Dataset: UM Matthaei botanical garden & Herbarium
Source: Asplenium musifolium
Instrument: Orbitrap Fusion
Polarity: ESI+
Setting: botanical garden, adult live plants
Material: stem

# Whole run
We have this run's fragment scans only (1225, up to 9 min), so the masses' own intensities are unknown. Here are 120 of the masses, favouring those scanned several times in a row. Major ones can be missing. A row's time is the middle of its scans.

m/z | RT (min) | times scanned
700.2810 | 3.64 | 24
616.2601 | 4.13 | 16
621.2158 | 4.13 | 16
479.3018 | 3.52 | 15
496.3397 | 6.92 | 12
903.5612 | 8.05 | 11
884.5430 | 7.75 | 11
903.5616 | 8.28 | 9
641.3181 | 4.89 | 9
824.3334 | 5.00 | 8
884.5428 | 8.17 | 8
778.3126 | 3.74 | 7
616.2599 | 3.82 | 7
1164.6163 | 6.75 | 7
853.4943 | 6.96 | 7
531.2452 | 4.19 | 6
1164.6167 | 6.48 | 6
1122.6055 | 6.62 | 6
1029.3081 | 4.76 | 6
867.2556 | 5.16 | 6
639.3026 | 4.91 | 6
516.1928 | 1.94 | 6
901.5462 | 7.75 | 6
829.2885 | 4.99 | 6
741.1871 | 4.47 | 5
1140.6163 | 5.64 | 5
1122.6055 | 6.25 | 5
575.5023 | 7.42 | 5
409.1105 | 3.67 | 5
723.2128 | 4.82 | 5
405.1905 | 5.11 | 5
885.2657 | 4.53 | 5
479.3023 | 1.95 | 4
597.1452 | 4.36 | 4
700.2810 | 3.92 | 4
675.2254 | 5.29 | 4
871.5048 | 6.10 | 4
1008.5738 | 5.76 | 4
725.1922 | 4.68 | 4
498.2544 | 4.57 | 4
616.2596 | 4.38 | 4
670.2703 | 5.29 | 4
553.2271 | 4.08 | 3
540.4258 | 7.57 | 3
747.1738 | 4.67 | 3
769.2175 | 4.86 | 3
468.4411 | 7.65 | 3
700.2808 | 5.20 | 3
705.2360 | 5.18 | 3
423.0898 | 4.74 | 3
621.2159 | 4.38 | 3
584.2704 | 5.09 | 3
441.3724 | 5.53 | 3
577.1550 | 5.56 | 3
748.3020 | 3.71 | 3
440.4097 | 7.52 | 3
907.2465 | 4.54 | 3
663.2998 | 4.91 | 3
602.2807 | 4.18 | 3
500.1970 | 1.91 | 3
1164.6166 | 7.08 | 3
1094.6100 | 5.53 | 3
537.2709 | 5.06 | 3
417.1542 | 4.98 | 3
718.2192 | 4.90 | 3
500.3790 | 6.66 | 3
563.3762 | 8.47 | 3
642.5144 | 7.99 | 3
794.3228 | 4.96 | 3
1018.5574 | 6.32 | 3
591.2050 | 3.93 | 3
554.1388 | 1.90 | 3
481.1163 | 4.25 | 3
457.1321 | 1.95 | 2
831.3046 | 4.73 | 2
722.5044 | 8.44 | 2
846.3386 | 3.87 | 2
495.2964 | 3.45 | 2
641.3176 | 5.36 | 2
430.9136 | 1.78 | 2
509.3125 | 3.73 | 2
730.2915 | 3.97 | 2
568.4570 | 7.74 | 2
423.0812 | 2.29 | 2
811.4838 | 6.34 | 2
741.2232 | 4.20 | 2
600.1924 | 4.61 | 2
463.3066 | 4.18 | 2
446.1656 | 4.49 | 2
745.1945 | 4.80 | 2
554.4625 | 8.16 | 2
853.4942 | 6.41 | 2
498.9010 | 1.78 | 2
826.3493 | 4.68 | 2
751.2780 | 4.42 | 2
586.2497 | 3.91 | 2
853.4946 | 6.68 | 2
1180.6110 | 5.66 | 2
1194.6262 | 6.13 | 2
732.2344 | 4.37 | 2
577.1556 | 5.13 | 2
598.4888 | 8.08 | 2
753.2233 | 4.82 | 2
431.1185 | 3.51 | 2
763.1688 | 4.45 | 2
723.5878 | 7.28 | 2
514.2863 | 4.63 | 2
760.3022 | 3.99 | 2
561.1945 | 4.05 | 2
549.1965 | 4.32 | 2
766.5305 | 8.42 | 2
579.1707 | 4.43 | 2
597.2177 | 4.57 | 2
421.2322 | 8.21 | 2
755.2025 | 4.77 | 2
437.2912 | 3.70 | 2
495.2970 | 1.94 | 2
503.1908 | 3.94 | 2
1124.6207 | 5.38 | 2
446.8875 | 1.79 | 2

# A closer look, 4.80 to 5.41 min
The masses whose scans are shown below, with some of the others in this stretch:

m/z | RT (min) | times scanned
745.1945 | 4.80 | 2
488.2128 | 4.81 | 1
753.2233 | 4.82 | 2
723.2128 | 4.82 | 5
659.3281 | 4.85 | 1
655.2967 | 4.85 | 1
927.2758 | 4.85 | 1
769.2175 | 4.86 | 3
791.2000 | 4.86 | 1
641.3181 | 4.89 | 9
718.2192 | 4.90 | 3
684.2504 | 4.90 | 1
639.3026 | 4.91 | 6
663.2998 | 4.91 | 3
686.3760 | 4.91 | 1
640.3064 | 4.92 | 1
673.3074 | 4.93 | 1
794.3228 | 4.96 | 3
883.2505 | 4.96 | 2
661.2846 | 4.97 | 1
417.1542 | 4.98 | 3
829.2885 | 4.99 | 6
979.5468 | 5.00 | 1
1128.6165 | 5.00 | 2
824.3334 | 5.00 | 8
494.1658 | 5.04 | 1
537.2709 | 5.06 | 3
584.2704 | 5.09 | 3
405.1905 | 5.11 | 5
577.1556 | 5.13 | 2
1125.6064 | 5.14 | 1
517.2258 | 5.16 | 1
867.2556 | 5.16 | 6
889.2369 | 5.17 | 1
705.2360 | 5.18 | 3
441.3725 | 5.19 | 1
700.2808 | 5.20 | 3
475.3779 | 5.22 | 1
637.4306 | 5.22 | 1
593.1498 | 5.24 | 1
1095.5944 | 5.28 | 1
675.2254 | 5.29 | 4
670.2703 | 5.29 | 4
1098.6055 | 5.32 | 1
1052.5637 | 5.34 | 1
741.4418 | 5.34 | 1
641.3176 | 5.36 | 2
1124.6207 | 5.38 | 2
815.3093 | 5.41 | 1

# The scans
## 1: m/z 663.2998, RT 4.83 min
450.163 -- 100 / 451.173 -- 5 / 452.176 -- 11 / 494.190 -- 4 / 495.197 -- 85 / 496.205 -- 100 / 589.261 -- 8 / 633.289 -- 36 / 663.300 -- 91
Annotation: Ion formula probably C32H48NaO13+. This ion alone may not settle the call.

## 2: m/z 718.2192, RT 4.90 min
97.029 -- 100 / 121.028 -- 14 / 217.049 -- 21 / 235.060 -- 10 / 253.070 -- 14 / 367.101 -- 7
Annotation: Likely formula C30H36O19 ([M+NH4]+, ion C30H40NO19+). Class: Organooxygen compounds.
Fragment ions:
  97.029: C5H5O2+
  121.028: C7H5O2+
  217.049: C12H9O4+
  235.060: C12H11O5+
  253.070: C12H13O6+
  367.101: C17H19O9+

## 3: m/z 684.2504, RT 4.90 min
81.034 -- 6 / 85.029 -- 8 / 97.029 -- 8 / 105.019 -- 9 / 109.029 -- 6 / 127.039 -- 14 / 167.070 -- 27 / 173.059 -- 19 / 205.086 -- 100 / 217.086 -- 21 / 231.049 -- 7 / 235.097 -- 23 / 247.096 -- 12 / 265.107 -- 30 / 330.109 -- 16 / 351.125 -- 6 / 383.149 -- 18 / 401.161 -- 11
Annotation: Likely formula C31H38O16 ([M+NH4]+, ion C31H42NO16+). Class: Lignan glycosides.
Fragment ions:
  81.034: C5H5O+
  85.029: C4H5O2+
  97.029: C5H5O2+
  105.019: C3H5O4+
  109.029: C6H5O2+
  127.039: C6H7O3+
  167.070: C9H11O3+
  173.059: C11H9O2+
  205.086: C12H13O3+
  217.086: C13H13O3+
  231.049: C9H11O7+
  235.097: C13H15O4+
  247.096: C14H15O4+
  265.107: C14H17O5+
  330.109: C18H18O6+•
  351.125: C21H19O5+
  383.149: C22H23O6+
  401.161: C22H25O7+
Structure candidates for C31H38O16 [M+NH4]+, most likely first:
  COc1cc(C2OCC3C(c4cc(OC)c(OC5OC(COC(=O)CC(=O)O)C(O)C(O)C5O)c(OC)c4)OCC23)cc(OC)c1O (in silico) 0.22
  something else 0.78

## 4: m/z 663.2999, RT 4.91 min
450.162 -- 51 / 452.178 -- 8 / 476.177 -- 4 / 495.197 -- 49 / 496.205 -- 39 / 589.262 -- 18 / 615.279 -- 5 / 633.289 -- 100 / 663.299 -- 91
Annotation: Likely formula C32H48O13 ([M+Na]+, ion C32H48NaO13+). Class: Prenol lipids. This ion alone may not settle the call.
Fragment ions:
  615.279: C31H44NaO11+ loss of CH4O2
  633.289: C31H46NaO12+ loss of CH2O
  663.299: C32H48NaO13+ (precursor)

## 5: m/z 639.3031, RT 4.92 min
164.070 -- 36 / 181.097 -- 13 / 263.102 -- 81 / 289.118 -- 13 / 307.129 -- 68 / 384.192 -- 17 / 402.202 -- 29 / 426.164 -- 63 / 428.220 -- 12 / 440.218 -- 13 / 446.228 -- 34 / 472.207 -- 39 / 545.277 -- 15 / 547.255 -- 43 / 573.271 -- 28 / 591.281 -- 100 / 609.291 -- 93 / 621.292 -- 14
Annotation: Mass differences fit H2O to 621.292, CH2O to 609.291. Formula candidates: C33H43N4O9+ 0.16.

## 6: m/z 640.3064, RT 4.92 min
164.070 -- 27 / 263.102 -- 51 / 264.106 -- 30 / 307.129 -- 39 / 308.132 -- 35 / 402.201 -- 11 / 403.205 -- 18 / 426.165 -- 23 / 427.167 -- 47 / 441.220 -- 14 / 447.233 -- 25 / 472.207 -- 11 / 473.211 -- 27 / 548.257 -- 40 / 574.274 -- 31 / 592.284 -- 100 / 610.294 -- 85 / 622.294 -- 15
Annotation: Mass differences fit H2O to 622.294, CH2O to 610.294.

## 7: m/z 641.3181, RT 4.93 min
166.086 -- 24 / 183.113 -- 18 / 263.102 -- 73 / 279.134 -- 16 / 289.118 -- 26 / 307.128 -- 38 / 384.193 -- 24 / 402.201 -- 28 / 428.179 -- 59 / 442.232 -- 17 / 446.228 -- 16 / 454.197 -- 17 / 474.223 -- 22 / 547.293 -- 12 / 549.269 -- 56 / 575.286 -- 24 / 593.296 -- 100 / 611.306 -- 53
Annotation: Elutes with scan 4, and the two masses fit one molecule, C32H48O13, as [M+Na]+ there and [M+H]+ here. That would make the ion C32H49O13+.
Fragment ions:
  384.193: C23H28O5+•
  446.228: C25H34O7+•
  474.223: C26H34O8+•
  547.293: C30H43O9+ loss of C2H6O4
  549.269: C29H41O10+ loss of C3H8O3
  575.286: C31H43O10+
  593.296: C31H45O11+ loss of CH4O2
  611.306: C31H47O12+ loss of CH2O

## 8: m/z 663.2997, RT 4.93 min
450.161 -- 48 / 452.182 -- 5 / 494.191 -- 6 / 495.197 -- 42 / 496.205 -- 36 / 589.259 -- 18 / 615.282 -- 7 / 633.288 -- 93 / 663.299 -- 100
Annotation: Likely formula C32H48O13 ([M+Na]+, ion C32H48NaO13+). Class: Prenol lipids. This ion alone may not settle the call.
Fragment ions:
  589.259: C29H42NaO11+ loss of C3H6O2
  633.288: C31H46NaO12+ loss of CH2O
  663.299: C32H48NaO13+ (precursor)

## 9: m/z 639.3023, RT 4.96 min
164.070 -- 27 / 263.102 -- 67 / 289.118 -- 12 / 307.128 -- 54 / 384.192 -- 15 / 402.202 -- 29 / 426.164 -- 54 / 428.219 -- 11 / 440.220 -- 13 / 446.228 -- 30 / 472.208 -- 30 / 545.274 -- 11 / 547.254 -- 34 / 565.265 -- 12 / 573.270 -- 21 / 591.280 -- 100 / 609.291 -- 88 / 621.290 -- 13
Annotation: Mass differences fit H2O to 621.290, CH2O to 609.291. Formula candidates: C33H43N4O9+ 0.16.

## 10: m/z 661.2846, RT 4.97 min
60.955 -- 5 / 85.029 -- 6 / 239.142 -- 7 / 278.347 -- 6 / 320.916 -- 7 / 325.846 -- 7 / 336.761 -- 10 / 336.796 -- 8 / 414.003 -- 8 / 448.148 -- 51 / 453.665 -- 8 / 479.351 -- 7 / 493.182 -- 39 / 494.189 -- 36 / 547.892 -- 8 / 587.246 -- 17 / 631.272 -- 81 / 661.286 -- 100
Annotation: Mass differences fit CH2O to 631.272. By mass alone: 85.029 C4H5O2+.

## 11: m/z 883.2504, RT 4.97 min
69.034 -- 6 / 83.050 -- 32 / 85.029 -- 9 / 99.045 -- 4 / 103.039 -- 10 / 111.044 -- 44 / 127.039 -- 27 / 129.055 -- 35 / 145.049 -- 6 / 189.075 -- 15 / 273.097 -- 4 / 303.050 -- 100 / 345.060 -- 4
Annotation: Likely formula C39H46O23 ([M+H]+, ion C39H47O23+). Class: Flavonoids.
Fragment ions:
  69.034: C4H5O+
  83.050: C5H7O+
  85.029: C4H5O2+
  99.045: C5H7O2+
  103.039: C4H7O3+
  111.044: C6H7O2+
  127.039: C6H7O3+
  129.055: C6H9O3+
  145.049: C6H9O4+
  189.075: C8H13O5+
  273.097: C12H17O7+
  303.050: C15H11O7+
  345.060: C17H13O8+

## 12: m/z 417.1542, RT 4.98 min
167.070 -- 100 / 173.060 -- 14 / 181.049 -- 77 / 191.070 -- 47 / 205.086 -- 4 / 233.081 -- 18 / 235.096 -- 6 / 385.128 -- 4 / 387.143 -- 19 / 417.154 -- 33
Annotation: The ion is C22H25O8+. Class: Furanoid lignans.
Fragment ions:
  167.070: C9H11O3+
  173.060: C11H9O2+
  181.049: C9H9O4+
  191.070: C11H11O3+
  205.086: C12H13O3+
  233.081: C13H13O4+ loss of C9H12O4
  235.096: C13H15O4+ loss of C9H10O4
  385.128: C21H21O7+ loss of CH4O
  387.143: C21H23O7+ loss of CH2O
  417.154: C22H25O8+ (precursor)

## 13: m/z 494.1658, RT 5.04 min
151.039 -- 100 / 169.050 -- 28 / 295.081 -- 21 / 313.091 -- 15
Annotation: Likely formula C23H24O11 ([M+NH4]+, ion C23H28NO11+).
Fragment ions:
  151.039: C8H7O3+
  169.050: C8H9O4+
  295.081: C14H15O7+ loss of C9H13NO4
  313.091: C14H17O8+ loss of C9H11NO3
Structure candidates for C23H24O11 [M+NH4]+, most likely first:
  COc1cc(C(=O)OCC2OC(Oc3ccccc3C=CC(=O)O)C(O)C(O)C2O)ccc1O (in silico) 0.13
  something else 0.87

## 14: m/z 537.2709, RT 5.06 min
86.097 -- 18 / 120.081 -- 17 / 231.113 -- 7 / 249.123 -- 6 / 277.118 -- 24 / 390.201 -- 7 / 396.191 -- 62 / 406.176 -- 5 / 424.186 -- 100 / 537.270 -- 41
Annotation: Likely formula C29H36N4O6 ([M+H]+, ion C29H37N4O6+).
Fragment ions:
  86.097: C5H12N+
  120.081: C8H10N+
  231.113: C13H15N2O2+
  249.123: C13H17N2O3+
  277.118: C14H17N2O4+
  390.201: C20H28N3O5+ loss of C9H9NO
  396.191: C22H26N3O4+ loss of C7H11NO2
  406.176: C23H24N3O4+ loss of C6H13NO2
  424.186: C23H26N3O5+ loss of C6H11NO
  537.270: C29H37N4O6+ (precursor)

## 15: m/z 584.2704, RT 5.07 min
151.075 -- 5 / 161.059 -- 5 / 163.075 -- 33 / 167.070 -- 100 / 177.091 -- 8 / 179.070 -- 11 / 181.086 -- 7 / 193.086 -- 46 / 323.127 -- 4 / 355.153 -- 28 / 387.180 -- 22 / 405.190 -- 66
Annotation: Likely formula C28H38O12 ([M+NH4]+, ion C28H42NO12+).
Fragment ions:
  151.075: C9H11O2+
  161.059: C10H9O2+
  163.075: C10H11O2+
  167.070: C9H11O3+
  177.091: C11H13O2+
  179.070: C10H11O3+
  181.086: C10H13O3+
  193.086: C11H13O3+
  387.180: C22H27O6+ loss of C6H15NO6
  405.190: C22H29O7+ loss of C6H13NO5

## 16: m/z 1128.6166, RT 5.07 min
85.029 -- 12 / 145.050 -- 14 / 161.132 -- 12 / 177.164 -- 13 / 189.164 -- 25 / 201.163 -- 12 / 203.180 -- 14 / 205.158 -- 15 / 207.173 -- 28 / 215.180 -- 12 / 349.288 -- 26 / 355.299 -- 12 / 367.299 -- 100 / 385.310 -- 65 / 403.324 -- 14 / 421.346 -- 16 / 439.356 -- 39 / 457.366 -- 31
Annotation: Likely formula C53H90O24 ([M+NH4]+, ion C53H94NO24+).
Fragment ions:
  85.029: C4H5O2+
  145.050: C6H9O4+
  161.132: C12H17+
  177.164: C13H21+
  189.164: C14H21+
  201.163: C15H21+
  203.180: C15H23+
  205.158: C14H21O+
  215.180: C16H23+
  349.288: C26H37+
  355.299: C25H39O+
  367.299: C26H39O+
  385.310: C26H41O2+
  403.324: C29H41N+•
  421.346: C30H45O+
  439.356: C30H47O2+
  457.366: C30H49O3+

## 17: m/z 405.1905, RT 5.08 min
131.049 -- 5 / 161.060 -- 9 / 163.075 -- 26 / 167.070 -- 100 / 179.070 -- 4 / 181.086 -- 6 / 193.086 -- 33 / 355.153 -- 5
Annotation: The ion is C22H29O7+.
Fragment ions:
  131.049: C9H7O+
  161.060: C10H9O2+
  163.075: C10H11O2+
  167.070: C9H11O3+
  179.070: C10H11O3+
  181.086: C10H13O3+
  193.086: C11H13O3+
  355.153: C21H23O5+

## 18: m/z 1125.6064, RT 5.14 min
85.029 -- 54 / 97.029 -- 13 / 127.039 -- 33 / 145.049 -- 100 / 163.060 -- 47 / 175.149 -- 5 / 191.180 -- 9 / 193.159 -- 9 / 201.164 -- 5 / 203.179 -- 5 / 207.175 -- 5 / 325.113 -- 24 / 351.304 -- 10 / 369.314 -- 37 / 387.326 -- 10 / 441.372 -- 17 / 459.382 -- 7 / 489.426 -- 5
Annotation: Tentative: Mogroside IV (C54H92O24, [M+H]+), CC(CCC(OC1OC(CO)C(O)C(O)C1OC1OC(CO)C(O)C(O)C1O)C(C)(C)O)C1CCC2(C)C3CC=C4C(CCC(OC5OC(COC6OC(CO)C(O)C(O)C6O)C(O)C(O)C5O)C4(C)C)C3(C)C(O)CC12C, or a close isomer. The isomer Mogroside IV-A (CC(CCC(OC1OC(COC2OC(CO)C(O)C(O)C2O)C(O)C(O)C1O)C(C)(C)O)C1CCC2(C)C3CC=C4C(CCC(OC5OC(COC6OC(CO)C(O)C(O)C6O)C(O)C(O)C5O)C4(C)C)C3(C)C(O)CC12C) fits about as well. (Lipids and lipid-like molecules / Steroids and steroid derivatives).
Fragment ions:
  85.029: C4H5O2+
  127.039: C6H7O3+
  145.049: C6H9O4+
  163.060: C6H11O5+
  325.113: C12H21O10+
  441.372: C30H49O2+

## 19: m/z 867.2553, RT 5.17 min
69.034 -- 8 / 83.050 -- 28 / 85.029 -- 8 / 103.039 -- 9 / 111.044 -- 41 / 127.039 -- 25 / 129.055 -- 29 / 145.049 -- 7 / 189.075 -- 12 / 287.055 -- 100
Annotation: Likely formula C39H46O22 ([M+H]+, ion C39H47O22+).
Fragment ions:
  69.034: C4H5O+
  83.050: C5H7O+
  85.029: C4H5O2+
  103.039: C4H7O3+
  111.044: C6H7O2+
  127.039: C6H7O3+
  129.055: C6H9O3+
  145.049: C6H9O4+
  189.075: C8H13O5+
  287.055: C15H11O6+

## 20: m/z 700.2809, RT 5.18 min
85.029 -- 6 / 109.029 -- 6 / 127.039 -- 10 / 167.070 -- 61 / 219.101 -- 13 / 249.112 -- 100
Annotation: Likely formula C32H42O16 ([M+NH4]+, ion C32H46NO16+). Class: Lignan glycosides.
Fragment ions:
  85.029: C4H5O2+
  109.029: C6H5O2+
  127.039: C6H7O3+
  167.070: C9H11O3+
  219.101: C13H15O3+
  249.112: C14H17O4+

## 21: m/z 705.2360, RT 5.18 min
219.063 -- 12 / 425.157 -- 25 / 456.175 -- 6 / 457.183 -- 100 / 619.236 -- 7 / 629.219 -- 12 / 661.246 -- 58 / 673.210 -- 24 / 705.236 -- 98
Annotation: Elutes with scan 20, and together they fit one molecule, C32H42O16, as [M+NH4]+ there and [M+Na]+ here. The ion is then C32H42NaO16+.
Fragment ions:
  219.063: C10H12NaO4+
  425.157: C22H26NaO7+
  457.183: C23H30NaO8+
  619.236: C29H40NaO13+ loss of C3H2O3
  629.219: C30H38NaO13+ loss of C2H4O3
  661.246: C31H42NaO14+ loss of CO2
  673.210: C31H38NaO15+ loss of CH4O
  705.236: C32H42NaO16+ (precursor)

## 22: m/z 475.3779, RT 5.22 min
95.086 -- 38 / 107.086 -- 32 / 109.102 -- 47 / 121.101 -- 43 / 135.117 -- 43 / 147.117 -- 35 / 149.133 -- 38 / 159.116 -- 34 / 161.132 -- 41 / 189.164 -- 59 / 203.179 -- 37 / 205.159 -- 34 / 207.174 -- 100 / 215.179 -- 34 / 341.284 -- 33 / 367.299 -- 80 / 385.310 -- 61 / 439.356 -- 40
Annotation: Level 3: related to the [M+H-H2O]+ ion of Protopanaxatriol, CC(C)=CCCC(C)(O)C1CCC2(C)C1C(O)CC1C3(C)CCC(O)C(C)(C)C3C(O)CC12C, with +O (+15.9949 Da). Ion formula C30H51O4+. The formula is firmer than the structure.
Fragment ions:
  95.086: C7H11+
  107.086: C8H11+
  109.102: C8H13+
  121.101: C9H13+
  135.117: C10H15+
  147.117: C11H15+
  149.133: C11H17+
  159.116: C12H15+
  161.132: C12H17+
  189.164: C14H21+
  203.179: C15H23+
  205.159: C14H21O+
  207.174: C14H23O+
  215.179: C16H23+
  439.356: C30H47O2+ loss of 2 H2O

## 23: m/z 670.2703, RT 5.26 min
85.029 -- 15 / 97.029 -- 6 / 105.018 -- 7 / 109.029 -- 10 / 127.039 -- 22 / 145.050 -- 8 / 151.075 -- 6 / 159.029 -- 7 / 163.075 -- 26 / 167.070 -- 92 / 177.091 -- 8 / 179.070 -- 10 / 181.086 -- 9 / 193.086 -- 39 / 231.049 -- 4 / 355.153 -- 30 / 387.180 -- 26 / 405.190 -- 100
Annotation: Likely formula C31H40O15 ([M+NH4]+, ion C31H44NO15+).
Fragment ions:
  85.029: C4H5O2+
  97.029: C5H5O2+
  105.018: C3H5O4+
  109.029: C6H5O2+
  127.039: C6H7O3+
  145.050: C6H9O4+
  151.075: C9H11O2+
  159.029: C6H7O5+
  163.075: C10H11O2+
  167.070: C9H11O3+
  177.091: C11H13O2+
  179.070: C10H11O3+
  181.086: C10H13O3+
  193.086: C11H13O3+
  231.049: C9H11O7+
  355.153: C21H23O5+
  387.180: C22H27O6+
  405.190: C22H29O7+

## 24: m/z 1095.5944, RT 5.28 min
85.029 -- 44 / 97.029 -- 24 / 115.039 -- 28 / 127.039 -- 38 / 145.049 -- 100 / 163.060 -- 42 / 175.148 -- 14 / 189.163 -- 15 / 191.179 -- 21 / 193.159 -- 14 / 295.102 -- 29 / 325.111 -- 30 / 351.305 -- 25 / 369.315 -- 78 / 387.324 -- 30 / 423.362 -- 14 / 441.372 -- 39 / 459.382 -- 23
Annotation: Tentatively CC(CCC(OC1OC(COC2OCC(O)C(O)C2O)C(O)C(O)C1O)C(C)(C)O)C1CCC2(C)C3CC=C4C(CCC(OC5OC(COC6OC(CO)C(O)C(O)C6O)C(O)C(O)C5O)C4(C)C)C3(C)C(O)CC12C or a related isomer (C53H90O23, [M+H]+). Class: Steroids and steroid derivatives.
Fragment ions:
  85.029: C4H5O2+
  97.029: C5H5O2+
  115.039: C5H7O3+
  127.039: C6H7O3+
  145.049: C6H9O4+
  163.060: C6H11O5+
  175.148: C13H19+
  189.163: C14H21+
  191.179: C14H23+
  193.159: C13H21O+
  295.102: C11H19O9+
  325.111: C12H21O10+
  351.305: C26H39+
  369.315: C26H41O+
  387.324: C26H43O2+
  423.362: C30H47O+
  441.372: C30H49O2+
  459.382: C30H51O3+

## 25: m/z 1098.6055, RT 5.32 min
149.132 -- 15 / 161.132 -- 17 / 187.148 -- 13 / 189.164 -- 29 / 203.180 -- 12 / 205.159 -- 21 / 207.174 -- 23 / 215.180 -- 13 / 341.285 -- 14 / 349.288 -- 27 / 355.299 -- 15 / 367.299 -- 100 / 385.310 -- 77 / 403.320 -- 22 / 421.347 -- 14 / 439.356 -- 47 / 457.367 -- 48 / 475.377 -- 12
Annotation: Likely formula C52H88O23 ([M+NH4]+, ion C52H92NO23+). Class: Steroids and steroid derivatives.
Fragment ions:
  149.132: C11H17+
  161.132: C12H17+
  187.148: C14H19+
  189.164: C14H21+
  203.180: C15H23+
  205.159: C14H21O+
  207.174: C14H23O+
  215.180: C16H23+
  341.285: C24H37O+
  349.288: C26H37+
  355.299: C25H39O+
  367.299: C26H39O+
  385.310: C26H41O2+
  403.320: C26H43O3+
  421.347: C30H45O+
  439.356: C30H47O2+
  457.367: C30H49O3+
  475.377: C30H51O4+

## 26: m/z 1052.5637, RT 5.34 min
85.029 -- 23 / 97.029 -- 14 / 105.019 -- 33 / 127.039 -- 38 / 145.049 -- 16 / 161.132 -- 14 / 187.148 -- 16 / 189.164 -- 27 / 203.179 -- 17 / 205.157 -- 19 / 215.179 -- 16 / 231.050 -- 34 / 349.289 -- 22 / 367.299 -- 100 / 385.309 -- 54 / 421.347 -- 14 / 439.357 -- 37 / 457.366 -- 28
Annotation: Likely formula C50H82O22 ([M+NH4]+, ion C50H86NO22+).
Fragment ions:
  85.029: C4H5O2+
  97.029: C5H5O2+
  105.019: C3H5O4+
  127.039: C6H7O3+
  145.049: C6H9O4+
  161.132: C12H17+
  187.148: C14H19+
  189.164: C14H21+
  203.179: C15H23+
  215.179: C16H23+
  231.050: C9H11O7+
  349.289: C26H37+
  367.299: C26H39O+
  385.309: C26H41O2+
  421.347: C30H45O+
  439.357: C30H47O2+
  457.366: C30H49O3+

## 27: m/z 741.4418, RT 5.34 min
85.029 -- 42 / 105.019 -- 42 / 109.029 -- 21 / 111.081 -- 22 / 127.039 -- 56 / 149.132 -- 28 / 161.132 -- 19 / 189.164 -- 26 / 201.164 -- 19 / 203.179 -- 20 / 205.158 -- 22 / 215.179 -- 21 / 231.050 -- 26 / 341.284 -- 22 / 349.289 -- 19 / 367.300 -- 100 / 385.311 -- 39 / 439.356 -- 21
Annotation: Ion formula probably C39H65O13+.
Fragment ions:
  85.029: C4H5O2+
  105.019: C3H5O4+
  109.029: C6H5O2+
  111.081: C7H11O+
  127.039: C6H7O3+
  149.132: C11H17+
  161.132: C12H17+
  189.164: C14H21+
  201.164: C15H21+
  203.179: C15H23+
  205.158: C14H21O+
  215.179: C16H23+
  231.050: C9H11O7+
  341.284: C24H37O+
  349.289: C26H37+
  367.300: C26H39O+
  385.311: C26H41O2+
  439.356: C30H47O2+

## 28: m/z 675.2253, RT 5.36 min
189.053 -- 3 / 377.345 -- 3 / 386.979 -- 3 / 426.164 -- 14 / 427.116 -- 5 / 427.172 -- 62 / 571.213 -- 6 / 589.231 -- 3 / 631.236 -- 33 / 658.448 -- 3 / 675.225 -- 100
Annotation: Comes out with scan 23, and the two masses fit one molecule, C31H40O15, as [M+NH4]+ there and [M+Na]+ here. That would make the ion C31H40NaO15+.
Fragment ions:
  189.053: C9H10NaO3+
  386.979: C11H8NaO14+
  426.164: C22H27NaO7+•
  427.172: C22H28NaO7+
  571.213: C28H36NaO11+ loss of C3H4O4
  589.231: C30H37O12+ loss of CH3NaO3
  631.236: C30H40NaO13+ loss of CO2
  675.225: C31H40NaO15+ (precursor)

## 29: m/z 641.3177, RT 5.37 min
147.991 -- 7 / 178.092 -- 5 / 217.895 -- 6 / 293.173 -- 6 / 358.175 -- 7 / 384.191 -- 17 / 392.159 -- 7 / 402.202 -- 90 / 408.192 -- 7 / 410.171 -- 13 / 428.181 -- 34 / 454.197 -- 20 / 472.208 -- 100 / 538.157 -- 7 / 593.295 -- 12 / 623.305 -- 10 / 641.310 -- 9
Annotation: The ion is C32H49O13+. A better scan would help confirm this. Some main peaks are unassigned, so the spectrum may be mixed.

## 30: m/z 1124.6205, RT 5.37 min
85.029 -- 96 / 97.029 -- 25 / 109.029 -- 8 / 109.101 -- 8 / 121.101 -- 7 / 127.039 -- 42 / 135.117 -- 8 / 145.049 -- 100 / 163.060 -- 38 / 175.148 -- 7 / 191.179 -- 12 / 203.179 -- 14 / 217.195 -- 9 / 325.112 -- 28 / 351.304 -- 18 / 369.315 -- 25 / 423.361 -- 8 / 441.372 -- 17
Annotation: Likely formula C54H90O23 ([M+NH4]+, ion C54H94NO23+). Class: Steroids and steroid derivatives.
Fragment ions:
  85.029: C4H5O2+
  97.029: C5H5O2+
  109.029: C6H5O2+
  109.101: C8H13+
  121.101: C9H13+
  127.039: C6H7O3+
  135.117: C10H15+
  145.049: C6H9O4+
  163.060: C6H11O5+
  175.148: C13H19+
  191.179: C14H23+
  203.179: C15H23+
  217.195: C16H25+
  325.112: C12H21O10+
  351.304: C26H39+
  369.315: C26H41O+
  423.361: C30H47O+
  441.372: C30H49O2+

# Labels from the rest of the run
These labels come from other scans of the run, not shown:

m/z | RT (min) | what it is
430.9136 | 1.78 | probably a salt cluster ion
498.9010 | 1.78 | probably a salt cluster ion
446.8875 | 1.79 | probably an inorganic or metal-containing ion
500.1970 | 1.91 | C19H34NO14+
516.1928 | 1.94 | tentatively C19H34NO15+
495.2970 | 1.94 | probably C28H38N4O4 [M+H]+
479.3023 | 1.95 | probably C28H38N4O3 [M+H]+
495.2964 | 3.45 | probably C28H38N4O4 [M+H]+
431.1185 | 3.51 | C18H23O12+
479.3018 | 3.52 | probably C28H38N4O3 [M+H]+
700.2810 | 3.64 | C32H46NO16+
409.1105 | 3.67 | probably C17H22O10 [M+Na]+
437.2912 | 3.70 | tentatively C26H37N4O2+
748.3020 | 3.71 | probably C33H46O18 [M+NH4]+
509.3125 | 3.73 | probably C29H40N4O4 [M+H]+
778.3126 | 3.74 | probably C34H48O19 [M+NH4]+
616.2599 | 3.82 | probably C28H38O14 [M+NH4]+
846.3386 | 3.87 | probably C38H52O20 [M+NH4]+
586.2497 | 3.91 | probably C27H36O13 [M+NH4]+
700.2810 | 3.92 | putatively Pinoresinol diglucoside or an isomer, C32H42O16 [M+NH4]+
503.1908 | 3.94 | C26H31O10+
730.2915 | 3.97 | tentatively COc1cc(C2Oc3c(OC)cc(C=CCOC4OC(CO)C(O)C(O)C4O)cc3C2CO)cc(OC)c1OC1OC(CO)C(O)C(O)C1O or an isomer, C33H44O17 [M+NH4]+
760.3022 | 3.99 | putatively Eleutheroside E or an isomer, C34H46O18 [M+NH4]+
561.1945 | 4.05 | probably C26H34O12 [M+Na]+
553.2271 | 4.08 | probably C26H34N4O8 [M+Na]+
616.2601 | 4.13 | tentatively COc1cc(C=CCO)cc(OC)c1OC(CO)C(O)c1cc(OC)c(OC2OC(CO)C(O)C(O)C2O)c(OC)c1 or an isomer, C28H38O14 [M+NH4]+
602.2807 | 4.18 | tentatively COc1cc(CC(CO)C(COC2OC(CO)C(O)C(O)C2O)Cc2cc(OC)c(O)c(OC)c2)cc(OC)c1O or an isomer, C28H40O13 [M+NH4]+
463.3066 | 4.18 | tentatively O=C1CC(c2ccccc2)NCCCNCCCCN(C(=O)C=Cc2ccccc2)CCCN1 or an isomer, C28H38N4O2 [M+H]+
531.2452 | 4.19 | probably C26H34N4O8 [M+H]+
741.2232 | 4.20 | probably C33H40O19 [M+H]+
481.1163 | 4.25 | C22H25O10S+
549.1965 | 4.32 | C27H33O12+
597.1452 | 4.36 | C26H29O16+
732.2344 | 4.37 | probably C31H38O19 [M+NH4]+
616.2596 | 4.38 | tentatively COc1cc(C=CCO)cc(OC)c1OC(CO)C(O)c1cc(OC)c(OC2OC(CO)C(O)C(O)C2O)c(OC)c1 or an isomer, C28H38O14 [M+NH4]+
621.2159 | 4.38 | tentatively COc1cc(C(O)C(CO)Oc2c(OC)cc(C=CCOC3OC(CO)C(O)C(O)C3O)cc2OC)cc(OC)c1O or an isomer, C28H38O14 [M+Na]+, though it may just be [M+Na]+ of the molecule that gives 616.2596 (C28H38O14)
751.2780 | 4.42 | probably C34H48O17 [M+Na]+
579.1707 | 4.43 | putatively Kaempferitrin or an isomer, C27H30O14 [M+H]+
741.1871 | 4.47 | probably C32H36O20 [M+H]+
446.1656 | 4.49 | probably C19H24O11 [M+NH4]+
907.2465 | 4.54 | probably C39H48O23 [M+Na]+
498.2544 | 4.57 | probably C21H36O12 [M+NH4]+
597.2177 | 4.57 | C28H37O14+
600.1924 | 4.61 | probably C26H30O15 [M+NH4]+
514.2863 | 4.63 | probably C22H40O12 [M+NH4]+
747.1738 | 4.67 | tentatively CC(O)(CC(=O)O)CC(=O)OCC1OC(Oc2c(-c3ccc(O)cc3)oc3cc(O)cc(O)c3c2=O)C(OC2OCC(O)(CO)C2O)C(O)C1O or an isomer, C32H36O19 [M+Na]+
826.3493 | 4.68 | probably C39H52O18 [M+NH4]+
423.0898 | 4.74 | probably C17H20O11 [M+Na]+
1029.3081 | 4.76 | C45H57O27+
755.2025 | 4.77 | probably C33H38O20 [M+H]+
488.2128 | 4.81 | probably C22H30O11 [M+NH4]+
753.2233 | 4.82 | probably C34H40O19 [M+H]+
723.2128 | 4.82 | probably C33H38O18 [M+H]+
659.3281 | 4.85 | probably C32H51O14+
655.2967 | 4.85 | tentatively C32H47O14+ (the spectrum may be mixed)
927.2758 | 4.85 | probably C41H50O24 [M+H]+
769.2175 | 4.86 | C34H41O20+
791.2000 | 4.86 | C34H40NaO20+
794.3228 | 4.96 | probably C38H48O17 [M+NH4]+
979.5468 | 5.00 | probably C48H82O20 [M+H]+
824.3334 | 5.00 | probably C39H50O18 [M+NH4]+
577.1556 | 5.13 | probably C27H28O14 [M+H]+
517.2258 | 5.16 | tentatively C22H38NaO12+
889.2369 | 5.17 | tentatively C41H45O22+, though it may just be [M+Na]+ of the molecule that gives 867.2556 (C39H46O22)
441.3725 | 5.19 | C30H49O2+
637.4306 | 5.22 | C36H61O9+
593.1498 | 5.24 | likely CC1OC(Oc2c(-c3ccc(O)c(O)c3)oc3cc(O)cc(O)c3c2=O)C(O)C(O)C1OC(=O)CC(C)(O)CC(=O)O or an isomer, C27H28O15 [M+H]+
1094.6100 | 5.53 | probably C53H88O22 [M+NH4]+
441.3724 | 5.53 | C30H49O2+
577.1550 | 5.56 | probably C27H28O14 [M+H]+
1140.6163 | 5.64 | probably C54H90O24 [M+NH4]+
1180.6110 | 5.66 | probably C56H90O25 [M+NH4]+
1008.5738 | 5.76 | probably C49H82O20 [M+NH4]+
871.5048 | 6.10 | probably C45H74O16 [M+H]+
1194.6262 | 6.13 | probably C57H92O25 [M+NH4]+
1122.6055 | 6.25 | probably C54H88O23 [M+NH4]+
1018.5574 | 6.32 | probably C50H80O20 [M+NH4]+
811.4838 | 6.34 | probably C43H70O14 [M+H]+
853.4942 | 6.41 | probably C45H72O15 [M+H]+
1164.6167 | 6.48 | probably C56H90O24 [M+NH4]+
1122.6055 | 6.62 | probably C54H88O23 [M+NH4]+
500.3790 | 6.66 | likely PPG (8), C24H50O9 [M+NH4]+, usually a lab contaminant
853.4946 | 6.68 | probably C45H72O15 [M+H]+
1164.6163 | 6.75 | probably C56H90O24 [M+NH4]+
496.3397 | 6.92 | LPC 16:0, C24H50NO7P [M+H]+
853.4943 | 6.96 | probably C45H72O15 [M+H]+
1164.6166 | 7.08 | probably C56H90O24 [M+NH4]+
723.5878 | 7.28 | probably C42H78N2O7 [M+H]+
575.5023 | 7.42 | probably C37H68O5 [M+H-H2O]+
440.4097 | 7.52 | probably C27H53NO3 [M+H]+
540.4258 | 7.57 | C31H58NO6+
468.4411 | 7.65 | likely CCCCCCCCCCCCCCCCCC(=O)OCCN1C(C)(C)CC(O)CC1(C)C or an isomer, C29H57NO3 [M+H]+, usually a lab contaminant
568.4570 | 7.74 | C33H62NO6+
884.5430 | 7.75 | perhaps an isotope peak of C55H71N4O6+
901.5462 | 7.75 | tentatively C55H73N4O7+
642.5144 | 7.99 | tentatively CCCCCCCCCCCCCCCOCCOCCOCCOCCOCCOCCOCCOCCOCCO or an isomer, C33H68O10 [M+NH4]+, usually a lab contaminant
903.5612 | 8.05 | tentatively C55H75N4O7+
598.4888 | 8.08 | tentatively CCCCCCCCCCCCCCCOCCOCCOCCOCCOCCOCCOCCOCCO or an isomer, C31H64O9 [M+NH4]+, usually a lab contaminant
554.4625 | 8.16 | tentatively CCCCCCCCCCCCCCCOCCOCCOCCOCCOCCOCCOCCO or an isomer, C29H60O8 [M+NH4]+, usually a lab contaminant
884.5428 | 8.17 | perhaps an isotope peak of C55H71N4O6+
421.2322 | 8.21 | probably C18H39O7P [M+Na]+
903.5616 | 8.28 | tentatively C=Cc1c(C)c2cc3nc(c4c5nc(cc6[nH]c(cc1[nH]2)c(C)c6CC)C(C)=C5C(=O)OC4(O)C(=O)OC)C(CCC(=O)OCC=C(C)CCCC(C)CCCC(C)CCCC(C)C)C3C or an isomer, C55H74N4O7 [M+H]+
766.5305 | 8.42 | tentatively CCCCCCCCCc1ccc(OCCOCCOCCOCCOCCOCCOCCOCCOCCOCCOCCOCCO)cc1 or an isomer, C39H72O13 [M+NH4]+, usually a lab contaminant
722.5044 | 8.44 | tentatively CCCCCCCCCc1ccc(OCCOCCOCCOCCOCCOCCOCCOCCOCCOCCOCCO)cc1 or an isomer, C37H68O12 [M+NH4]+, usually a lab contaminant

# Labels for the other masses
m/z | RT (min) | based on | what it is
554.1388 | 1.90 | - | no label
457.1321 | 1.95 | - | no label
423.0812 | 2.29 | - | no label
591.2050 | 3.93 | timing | probably [M+Na]+ of the molecule that gives 586.2497 (C27H36O13)
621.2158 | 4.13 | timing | probably [M+Na]+ of the molecule that gives 616.2601 (C28H38O14)
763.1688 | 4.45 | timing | probably [M+Na]+ of the molecule that gives 741.1871 (C32H36O20)
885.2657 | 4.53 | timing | probably [M+H]+ of the molecule that gives 907.2465 (C39H48O23)
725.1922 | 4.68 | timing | probably [M+H]+ of the molecule that gives 747.1738 (C32H36O19)
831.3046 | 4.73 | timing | probably [M+Na]+ of the molecule that gives 826.3493 (C39H52O18)
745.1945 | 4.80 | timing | probably [M+Na]+ of the molecule that gives 723.2128 (C33H38O18)
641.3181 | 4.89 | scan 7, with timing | probably [M+H]+ of the molecule that gives 663.2998 (C32H48O13)
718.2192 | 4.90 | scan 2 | probably C30H36O19 [M+NH4]+
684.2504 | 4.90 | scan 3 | probably C31H38O16 [M+NH4]+
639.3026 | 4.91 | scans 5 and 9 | no label
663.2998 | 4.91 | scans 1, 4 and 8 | probably C32H48O13 [M+Na]+
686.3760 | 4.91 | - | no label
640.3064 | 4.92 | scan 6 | no label
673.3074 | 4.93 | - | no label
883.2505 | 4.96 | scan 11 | probably C39H46O23 [M+H]+
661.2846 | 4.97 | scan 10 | no label
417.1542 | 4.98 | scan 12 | C22H25O8+
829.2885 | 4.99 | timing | probably [M+Na]+ of the molecule that gives 824.3334 (C39H50O18)
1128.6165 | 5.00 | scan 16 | probably C53H90O24 [M+NH4]+
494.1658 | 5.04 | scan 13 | probably C23H24O11 [M+NH4]+
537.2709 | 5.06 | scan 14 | probably C29H36N4O6 [M+H]+
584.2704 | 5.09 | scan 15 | probably C28H38O12 [M+NH4]+
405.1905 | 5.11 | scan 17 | C22H29O7+
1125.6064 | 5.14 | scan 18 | tentatively Mogroside IV or an isomer, C54H92O24 [M+H]+
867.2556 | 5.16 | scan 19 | probably C39H46O22 [M+H]+
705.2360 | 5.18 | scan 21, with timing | probably [M+Na]+ of the molecule that gives 700.2808 (C32H42O16)
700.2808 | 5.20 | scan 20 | probably C32H42O16 [M+NH4]+
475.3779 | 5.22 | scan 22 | C30H51O4+
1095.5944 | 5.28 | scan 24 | tentatively CC(CCC(OC1OC(COC2OCC(O)C(O)C2O)C(O)C(O)C1O)C(C)(C)O)C1CCC2(C)C3CC=C4C(CCC(OC5OC(COC6OC(CO)C(O)C(O)C6O)C(O)C(O)C5O)C4(C)C)C3(C)C(O)CC12C or an isomer, C53H90O23 [M+H]+
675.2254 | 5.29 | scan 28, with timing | probably [M+Na]+ of the molecule that gives 670.2703 (C31H40O15)
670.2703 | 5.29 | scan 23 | probably C31H40O15 [M+NH4]+
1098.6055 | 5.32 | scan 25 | probably C52H88O23 [M+NH4]+
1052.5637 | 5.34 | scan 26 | probably C50H82O22 [M+NH4]+
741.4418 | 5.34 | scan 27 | tentatively C39H65O13+
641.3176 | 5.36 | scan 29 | probably C32H49O13+ (the spectrum may be mixed)
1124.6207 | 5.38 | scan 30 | probably C54H90O23 [M+NH4]+
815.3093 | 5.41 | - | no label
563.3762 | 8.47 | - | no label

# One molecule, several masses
- At 3.91 min, 2 masses probably come from one molecule, C27H36O13: 586.2497 [M+NH4]+ and 591.2050 [M+Na]+.
- At 4.13 min, 2 masses probably come from one molecule, tentatively COc1cc(C=CCO)cc(OC)c1OC(CO)C(O)c1cc(OC)c(OC2OC(CO)C(O)C(O)C2O)c(OC)c1 or an isomer (C28H38O14): 616.2601 [M+NH4]+ and 621.2158 [M+Na]+.
- At 4.47 min, 2 masses probably come from one molecule, C32H36O20: 741.1871 [M+H]+ and 763.1688 [M+Na]+.
- At 4.54 min, 2 masses probably come from one molecule, C39H48O23: 907.2465 [M+Na]+ and 885.2657 [M+H]+.
- At 4.67 min, 2 masses probably come from one molecule, tentatively CC(O)(CC(=O)O)CC(=O)OCC1OC(Oc2c(-c3ccc(O)cc3)oc3cc(O)cc(O)c3c2=O)C(OC2OCC(O)(CO)C2O)C(O)C1O or an isomer (C32H36O19): 747.1738 [M+Na]+ and 725.1922 [M+H]+.
- At 4.68 min, 2 masses probably come from one molecule, C39H52O18: 826.3493 [M+NH4]+ and 831.3046 [M+Na]+.
- At 4.82 min, 2 masses probably come from one molecule, C33H38O18: 723.2128 [M+H]+ and 745.1945 [M+Na]+.
- At 4.91 min, 2 masses probably come from one molecule, C32H48O13: 663.2998 [M+Na]+ and 641.3181 [M+H]+.
- At 5.00 min, 2 masses probably come from one molecule, C39H50O18: 824.3334 [M+NH4]+ and 829.2885 [M+Na]+.
- At 5.20 min, 2 masses probably come from one molecule, C32H42O16: 700.2808 [M+NH4]+ and 705.2360 [M+Na]+.
- At 5.29 min, 2 masses probably come from one molecule, C31H40O15: 670.2703 [M+NH4]+ and 675.2254 [M+Na]+.